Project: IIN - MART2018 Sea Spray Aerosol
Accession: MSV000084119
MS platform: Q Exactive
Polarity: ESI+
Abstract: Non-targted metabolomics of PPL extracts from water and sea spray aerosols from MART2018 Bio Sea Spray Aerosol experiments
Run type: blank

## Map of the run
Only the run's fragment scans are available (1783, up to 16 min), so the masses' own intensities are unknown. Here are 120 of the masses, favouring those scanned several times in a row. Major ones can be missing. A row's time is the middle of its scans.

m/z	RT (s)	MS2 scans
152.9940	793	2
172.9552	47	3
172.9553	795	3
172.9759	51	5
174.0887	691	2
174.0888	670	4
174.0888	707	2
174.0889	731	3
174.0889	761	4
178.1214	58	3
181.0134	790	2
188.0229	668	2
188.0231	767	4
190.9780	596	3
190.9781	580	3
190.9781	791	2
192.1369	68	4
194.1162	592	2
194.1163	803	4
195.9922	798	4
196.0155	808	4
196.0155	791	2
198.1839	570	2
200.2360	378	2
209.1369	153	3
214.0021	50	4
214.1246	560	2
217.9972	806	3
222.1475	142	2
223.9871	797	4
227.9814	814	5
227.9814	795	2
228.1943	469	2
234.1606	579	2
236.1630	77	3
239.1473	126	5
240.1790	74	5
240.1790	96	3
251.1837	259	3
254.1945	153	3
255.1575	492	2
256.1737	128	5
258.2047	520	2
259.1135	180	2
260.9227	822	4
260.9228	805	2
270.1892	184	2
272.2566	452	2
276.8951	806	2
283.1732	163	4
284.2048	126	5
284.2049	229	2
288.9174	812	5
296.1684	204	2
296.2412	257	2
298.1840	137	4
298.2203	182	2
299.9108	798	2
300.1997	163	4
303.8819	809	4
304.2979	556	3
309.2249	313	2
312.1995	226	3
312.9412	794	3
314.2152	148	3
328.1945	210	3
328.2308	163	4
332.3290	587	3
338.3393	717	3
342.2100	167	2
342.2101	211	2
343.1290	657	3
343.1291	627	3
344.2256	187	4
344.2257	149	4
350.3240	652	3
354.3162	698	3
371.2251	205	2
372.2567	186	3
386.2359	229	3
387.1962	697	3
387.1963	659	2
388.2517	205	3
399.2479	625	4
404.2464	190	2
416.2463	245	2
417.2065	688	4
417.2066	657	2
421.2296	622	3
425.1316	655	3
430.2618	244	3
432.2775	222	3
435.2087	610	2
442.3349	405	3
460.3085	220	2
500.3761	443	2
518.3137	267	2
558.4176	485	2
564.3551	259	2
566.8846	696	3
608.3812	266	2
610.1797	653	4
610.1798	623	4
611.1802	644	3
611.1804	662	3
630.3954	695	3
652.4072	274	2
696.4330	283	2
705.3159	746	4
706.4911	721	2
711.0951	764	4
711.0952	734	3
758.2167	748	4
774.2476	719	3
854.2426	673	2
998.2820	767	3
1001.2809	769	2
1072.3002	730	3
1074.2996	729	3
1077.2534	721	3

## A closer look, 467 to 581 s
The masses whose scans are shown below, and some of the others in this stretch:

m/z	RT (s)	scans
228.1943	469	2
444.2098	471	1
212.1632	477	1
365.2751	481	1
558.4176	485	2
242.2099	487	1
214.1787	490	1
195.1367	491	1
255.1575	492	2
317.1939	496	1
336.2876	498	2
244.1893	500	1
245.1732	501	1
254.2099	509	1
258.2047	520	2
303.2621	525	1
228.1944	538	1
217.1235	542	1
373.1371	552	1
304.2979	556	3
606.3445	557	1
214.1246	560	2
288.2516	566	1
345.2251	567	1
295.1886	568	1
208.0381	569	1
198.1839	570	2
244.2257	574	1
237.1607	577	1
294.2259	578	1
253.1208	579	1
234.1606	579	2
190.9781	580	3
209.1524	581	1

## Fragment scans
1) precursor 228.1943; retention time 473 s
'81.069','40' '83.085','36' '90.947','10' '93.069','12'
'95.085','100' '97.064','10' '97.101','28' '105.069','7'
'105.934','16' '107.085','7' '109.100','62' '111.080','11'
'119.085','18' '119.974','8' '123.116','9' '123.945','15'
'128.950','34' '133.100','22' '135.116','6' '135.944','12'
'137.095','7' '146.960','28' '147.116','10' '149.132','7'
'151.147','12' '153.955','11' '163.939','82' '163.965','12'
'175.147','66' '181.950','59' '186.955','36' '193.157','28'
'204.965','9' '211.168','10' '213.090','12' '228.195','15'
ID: Ion formula C13H26NO2+; adduct and structure open.
Peak assignments:
- 228.195: C13H26NO2+ (precursor)
- 211.168: C13H23O2+ loss of NH3
- 193.157: C13H21O+ loss of H2O + NH3
- 175.147: C13H19+ loss of 2 H2O + NH3
- 151.147: C11H19+ loss of C2H7NO2
- 149.132: C11H17+
- 147.116: C11H15+
- 135.116: C10H15+
- 133.100: C10H13+
- 123.116: C9H15+
- 119.085: C9H11+
- 111.080: C7H11O+
- 109.100: C8H13+
- 107.085: C8H11+
- 105.069: C8H9+
- 97.101: C7H13+
- 97.064: C6H9O+
- 95.085: C7H11+
- 93.069: C7H9+
- 83.085: C6H11+
- 81.069: C6H9+

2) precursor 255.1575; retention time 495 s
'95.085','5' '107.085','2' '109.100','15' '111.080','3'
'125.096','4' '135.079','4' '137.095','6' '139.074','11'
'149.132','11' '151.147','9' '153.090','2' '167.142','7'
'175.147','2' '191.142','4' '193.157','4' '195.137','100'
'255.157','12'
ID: Ion formula C14H23O4+; adduct and structure open.
Peak assignments:
- 255.157: C14H23O4+ (precursor)
- 195.137: C12H19O2+ loss of C2H4O2
- 191.142: C13H19O+ loss of CH2O2 + H2O
- 167.142: C11H19O+ loss of C3H4O3
- 151.147: C11H19+
- 149.132: C11H17+
- 139.074: C8H11O2+
- 137.095: C9H13O+
- 109.100: C8H13+
- 95.085: C7H11+

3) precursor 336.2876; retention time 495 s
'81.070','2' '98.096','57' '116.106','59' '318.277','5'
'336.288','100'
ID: Likely formula C21H37NO2 ([M+H]+, ion C21H38NO2+).
Peak assignments:
- 336.288: C21H38NO2+ (precursor)
- 318.277: C21H36NO+ loss of H2O
- 116.106: C6H14NO+
- 98.096: C6H12N+

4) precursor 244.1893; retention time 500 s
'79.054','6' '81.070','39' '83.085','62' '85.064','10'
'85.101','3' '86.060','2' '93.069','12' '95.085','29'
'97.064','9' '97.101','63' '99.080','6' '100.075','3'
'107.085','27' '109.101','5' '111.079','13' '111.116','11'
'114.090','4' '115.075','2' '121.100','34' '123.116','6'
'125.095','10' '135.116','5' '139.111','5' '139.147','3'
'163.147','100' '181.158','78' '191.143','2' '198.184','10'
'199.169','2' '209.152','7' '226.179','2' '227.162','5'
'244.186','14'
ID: Ion formula C13H26NO3+; adduct and structure open.
Peak assignments:
- 244.186: C13H26NO3+ (precursor)
- 227.162: C13H23O3+ loss of NH3
- 209.152: C13H21O2+ loss of H2O + NH3
- 198.184: C12H24NO+ loss of CH2O2
- 181.158: C12H21O+ loss of CH5NO2
- 163.147: C12H19+
- 139.111: C9H15O+
- 135.116: C10H15+
- 125.095: C8H13O+
- 123.116: C9H15+
- 121.100: C9H13+
- 111.116: C8H15+
- 111.079: C7H11O+
- 109.101: C8H13+
- 107.085: C8H11+
- 99.080: C6H11O+
- 97.101: C7H13+
- 97.064: C6H9O+
- 95.085: C7H11+
- 93.069: C7H9+
- 85.064: C5H9O+
- 83.085: C6H11+
- 81.070: C6H9+
- 79.054: C6H7+

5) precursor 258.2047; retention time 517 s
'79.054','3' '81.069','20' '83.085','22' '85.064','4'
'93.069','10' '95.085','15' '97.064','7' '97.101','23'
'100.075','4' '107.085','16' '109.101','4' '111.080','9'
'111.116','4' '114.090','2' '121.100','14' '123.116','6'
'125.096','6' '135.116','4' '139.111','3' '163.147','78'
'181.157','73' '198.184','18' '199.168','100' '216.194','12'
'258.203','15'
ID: Ion formula C14H28NO3+; adduct and structure open.
Peak assignments:
- 258.203: C14H28NO3+ (precursor)
- 216.194: C12H26NO2+ loss of C2H2O
- 199.168: C12H23O2+ loss of C2H5NO
- 198.184: C12H24NO+ loss of C2H4O2
- 181.157: C12H21O+ loss of C2H7NO2
- 163.147: C12H19+
- 135.116: C10H15+
- 125.096: C8H13O+
- 123.116: C9H15+
- 121.100: C9H13+
- 111.080: C7H11O+
- 109.101: C8H13+
- 107.085: C8H11+
- 100.075: C5H10NO+
- 97.101: C7H13+
- 97.064: C6H9O+
- 95.085: C7H11+
- 93.069: C7H9+
- 85.064: C5H9O+
- 83.085: C6H11+
- 81.069: C6H9+

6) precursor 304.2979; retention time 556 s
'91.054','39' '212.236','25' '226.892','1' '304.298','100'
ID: Ion formula C21H38N+; adduct and structure open. Likely class: Benzene and substituted derivatives.
Peak assignments:
- 304.298: C21H38N+ (precursor)
- 212.236: C14H30N+ loss of C7H8
- 91.054: C7H7+

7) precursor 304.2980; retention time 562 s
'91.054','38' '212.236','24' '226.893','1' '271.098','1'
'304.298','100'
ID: Ion formula C21H38N+; adduct and structure open. Likely class: Benzene and substituted derivatives.
Peak assignments:
- 304.298: C21H38N+ (precursor)
- 212.236: C14H30N+ loss of C7H8
- 91.054: C7H7+

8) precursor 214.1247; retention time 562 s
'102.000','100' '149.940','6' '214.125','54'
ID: C11H19NOS, seen as [M+H]+; assigned to Octhilinone, CCCCCCCCn1sccc1=O.
Chance of each structure for C11H19NOS [M+H]+:
- Octhilinone, CCCCCCCCn1sccc1=O 93%
- 2-octoxy-1,3-thiazole, CCCCCCCCOc1nccs1 3%
- other 4%
Peak assignments:
- 214.125: C11H20NOS+ (precursor)
- 102.000: C3H4NOS+

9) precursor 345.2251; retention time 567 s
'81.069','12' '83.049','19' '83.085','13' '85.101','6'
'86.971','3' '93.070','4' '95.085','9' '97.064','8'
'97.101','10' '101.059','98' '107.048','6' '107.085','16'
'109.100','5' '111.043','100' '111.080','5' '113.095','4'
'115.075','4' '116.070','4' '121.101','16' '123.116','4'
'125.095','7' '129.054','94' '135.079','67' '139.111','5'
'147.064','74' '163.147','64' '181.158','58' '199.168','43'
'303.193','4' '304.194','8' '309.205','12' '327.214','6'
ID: Likely formula C18H32O6 ([M+H]+, ion C18H33O6+).
Chance of each structure for C18H32O6 [M+H]+:
- O=C(O)CCCCCCCCCCCOC(=O)CCCCC(=O)O (in silico) 12%
- other 88%
Peak assignments:
- 327.214: C18H31O5+ loss of H2O
- 309.205: C18H29O4+ loss of 2 H2O
- 199.168: C12H23O2+
- 181.158: C12H21O+
- 163.147: C12H19+
- 147.064: C6H11O4+
- 139.111: C9H15O+
- 135.079: C9H11O+
- 129.054: C6H9O3+
- 125.095: C8H13O+
- 123.116: C9H15+
- 121.101: C9H13+
- 115.075: C6H11O2+
- 113.095: C7H13O+
- 111.080: C7H11O+
- 111.043: C6H7O2+
- 109.100: C8H13+
- 107.085: C8H11+
- 107.048: C7H7O+
- 101.059: C5H9O2+
- 97.101: C7H13+
- 97.064: C6H9O+
- 95.085: C7H11+
- 85.101: C6H13+
- 83.085: C6H11+
- 83.049: C5H7O+
- 81.069: C6H9+

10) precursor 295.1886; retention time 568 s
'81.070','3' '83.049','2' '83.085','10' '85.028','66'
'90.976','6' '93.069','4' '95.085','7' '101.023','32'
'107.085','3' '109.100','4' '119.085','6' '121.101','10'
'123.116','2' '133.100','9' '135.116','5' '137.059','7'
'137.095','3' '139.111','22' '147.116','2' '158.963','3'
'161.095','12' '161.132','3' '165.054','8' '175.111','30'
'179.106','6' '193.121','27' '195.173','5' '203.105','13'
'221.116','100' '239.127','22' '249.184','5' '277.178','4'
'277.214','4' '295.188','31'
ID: Likely formula C17H26O4 ([M+H]+, ion C17H27O4+).
Peak assignments:
- 295.188: C17H27O4+ (precursor)
- 239.127: C13H19O4+ loss of C4H8
- 221.116: C13H17O3+ loss of C4H10O
- 195.173: C13H23O+
- 193.121: C12H17O2+
- 179.106: C11H15O2+
- 175.111: C12H15O+
- 165.054: C9H9O3+
- 161.095: C11H13O+
- 139.111: C9H15O+
- 137.059: C8H9O2+
- 135.116: C10H15+
- 133.100: C10H13+
- 121.101: C9H13+
- 119.085: C9H11+
- 101.023: C4H5O3+
- 95.085: C7H11+
- 93.069: C7H9+
- 85.028: C4H5O2+
- 83.085: C6H11+

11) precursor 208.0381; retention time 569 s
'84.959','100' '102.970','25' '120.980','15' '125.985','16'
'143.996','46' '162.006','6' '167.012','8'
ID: Probably not a sample metabolite as such: calcium adduct ion, CaC7H10N3O2+.

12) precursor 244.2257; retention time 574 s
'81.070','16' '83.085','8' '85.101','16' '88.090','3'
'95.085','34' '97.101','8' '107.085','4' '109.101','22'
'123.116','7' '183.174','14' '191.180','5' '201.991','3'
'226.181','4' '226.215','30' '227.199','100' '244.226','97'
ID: [M+H]+ of C14H29NO2; a weak lead is N-lauroylethanolamine, CCCCCCCCCCCC(=O)NCCO or something close to it. Likely class: Organonitrogen compounds.
Peak assignments:
- 244.226: C14H30NO2+ (precursor)
- 227.199: C14H27O2+ loss of NH3
- 226.215: C14H28NO+ loss of H2O
- 183.174: C12H23O+ loss of C2H7NO
- 123.116: C9H15+
- 109.101: C8H13+
- 97.101: C7H13+
- 95.085: C7H11+
- 85.101: C6H13+
- 83.085: C6H11+
- 81.070: C6H9+

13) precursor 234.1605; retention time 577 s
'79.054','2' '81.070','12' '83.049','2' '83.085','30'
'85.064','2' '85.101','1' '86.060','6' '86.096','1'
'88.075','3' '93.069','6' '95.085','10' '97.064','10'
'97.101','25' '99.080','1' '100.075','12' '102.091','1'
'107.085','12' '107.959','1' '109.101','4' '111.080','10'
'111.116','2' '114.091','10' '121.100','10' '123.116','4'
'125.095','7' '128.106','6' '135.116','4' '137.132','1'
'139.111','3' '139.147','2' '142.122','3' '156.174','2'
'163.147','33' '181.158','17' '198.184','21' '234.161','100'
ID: Ion formula probably C12H25ClNO+.
Peak assignments:
- 234.161: C12H25ClNO+ (precursor)
- 198.184: C12H24NO+ loss of HCl
- 156.174: C10H22N+ loss of C2H3ClO
- 142.122: C8H16NO+ loss of C4H9Cl
- 139.147: C10H19+ loss of C2H6ClNO
- 137.132: C10H17+
- 128.106: C7H14NO+
- 125.095: C8H13O+
- 123.116: C9H15+
- 121.100: C9H13+
- 114.091: C6H12NO+
- 111.116: C8H15+
- 111.080: C7H11O+
- 109.101: C8H13+
- 107.085: C8H11+
- 100.075: C5H10NO+
- 97.101: C7H13+
- 97.064: C6H9O+
- 95.085: C7H11+
- 93.069: C7H9+
- 88.075: C4H10NO+
- 86.060: C4H8NO+
- 85.064: C5H9O+
- 83.085: C6H11+
- 83.049: C5H7O+
- 81.070: C6H9+
- 79.054: C6H7+

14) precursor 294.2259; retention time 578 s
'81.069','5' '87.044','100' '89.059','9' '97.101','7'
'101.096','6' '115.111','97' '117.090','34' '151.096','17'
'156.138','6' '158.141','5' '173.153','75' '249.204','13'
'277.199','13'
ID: Ion formula C14H32NO5+; adduct and structure open.
Peak assignments:
- 277.199: C14H29O5+ loss of NH3
- 249.204: C13H29O4+ loss of CH3NO
- 173.153: C10H21O2+
- 156.138: C9H18NO+
- 151.096: C6H15O4+
- 117.090: C6H13O2+
- 115.111: C7H15O+
- 101.096: C6H13O+
- 97.101: C7H13+
- 89.059: C4H9O2+
- 87.044: C4H7O2+
- 81.069: C6H9+

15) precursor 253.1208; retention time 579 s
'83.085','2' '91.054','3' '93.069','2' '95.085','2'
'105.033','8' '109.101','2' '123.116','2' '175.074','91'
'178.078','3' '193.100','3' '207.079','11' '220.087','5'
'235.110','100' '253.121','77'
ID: Likely formula C17H16O2 ([M+H]+, ion C17H17O2+).
Peak assignments:
- 253.121: C17H17O2+ (precursor)
- 235.110: C17H15O+ loss of H2O
- 207.079: C15H11O+ loss of C2H6O
- 175.074: C11H11O2+ loss of C6H6
- 105.033: C7H5O+

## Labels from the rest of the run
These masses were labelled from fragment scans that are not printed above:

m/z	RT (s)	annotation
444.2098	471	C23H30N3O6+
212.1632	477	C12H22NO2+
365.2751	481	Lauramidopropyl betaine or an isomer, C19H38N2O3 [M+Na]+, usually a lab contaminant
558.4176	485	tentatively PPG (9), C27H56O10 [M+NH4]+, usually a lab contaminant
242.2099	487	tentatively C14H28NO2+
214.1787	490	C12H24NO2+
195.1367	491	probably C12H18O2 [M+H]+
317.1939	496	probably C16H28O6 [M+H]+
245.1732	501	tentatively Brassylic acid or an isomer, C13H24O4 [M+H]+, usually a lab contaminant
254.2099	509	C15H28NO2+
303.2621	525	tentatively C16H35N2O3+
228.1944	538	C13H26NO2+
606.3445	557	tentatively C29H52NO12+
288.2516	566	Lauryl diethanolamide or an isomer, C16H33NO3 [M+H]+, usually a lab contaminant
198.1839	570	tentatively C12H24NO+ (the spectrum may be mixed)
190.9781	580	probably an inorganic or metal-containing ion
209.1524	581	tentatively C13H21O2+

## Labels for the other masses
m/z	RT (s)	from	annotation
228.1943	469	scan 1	C13H26NO2+
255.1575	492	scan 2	C14H23O4+
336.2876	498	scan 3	probably C21H37NO2 [M+H]+
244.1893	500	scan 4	C13H26NO3+
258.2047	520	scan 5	C14H28NO3+
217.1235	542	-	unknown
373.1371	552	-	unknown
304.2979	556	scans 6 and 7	C21H38N+
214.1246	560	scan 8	Octhilinone, C11H19NOS [M+H]+, usually a lab contaminant
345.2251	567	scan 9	probably C18H32O6 [M+H]+
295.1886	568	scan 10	probably C17H26O4 [M+H]+
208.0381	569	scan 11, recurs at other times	probably a calcium adduct ion (perhaps background, or a peak's tail)
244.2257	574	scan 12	tentatively N-lauroylethanolamine or an isomer, C14H29NO2 [M+H]+
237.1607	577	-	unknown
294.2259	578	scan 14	C14H32NO5+
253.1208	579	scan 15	probably C17H16O2 [M+H]+
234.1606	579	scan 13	tentatively C12H25ClNO+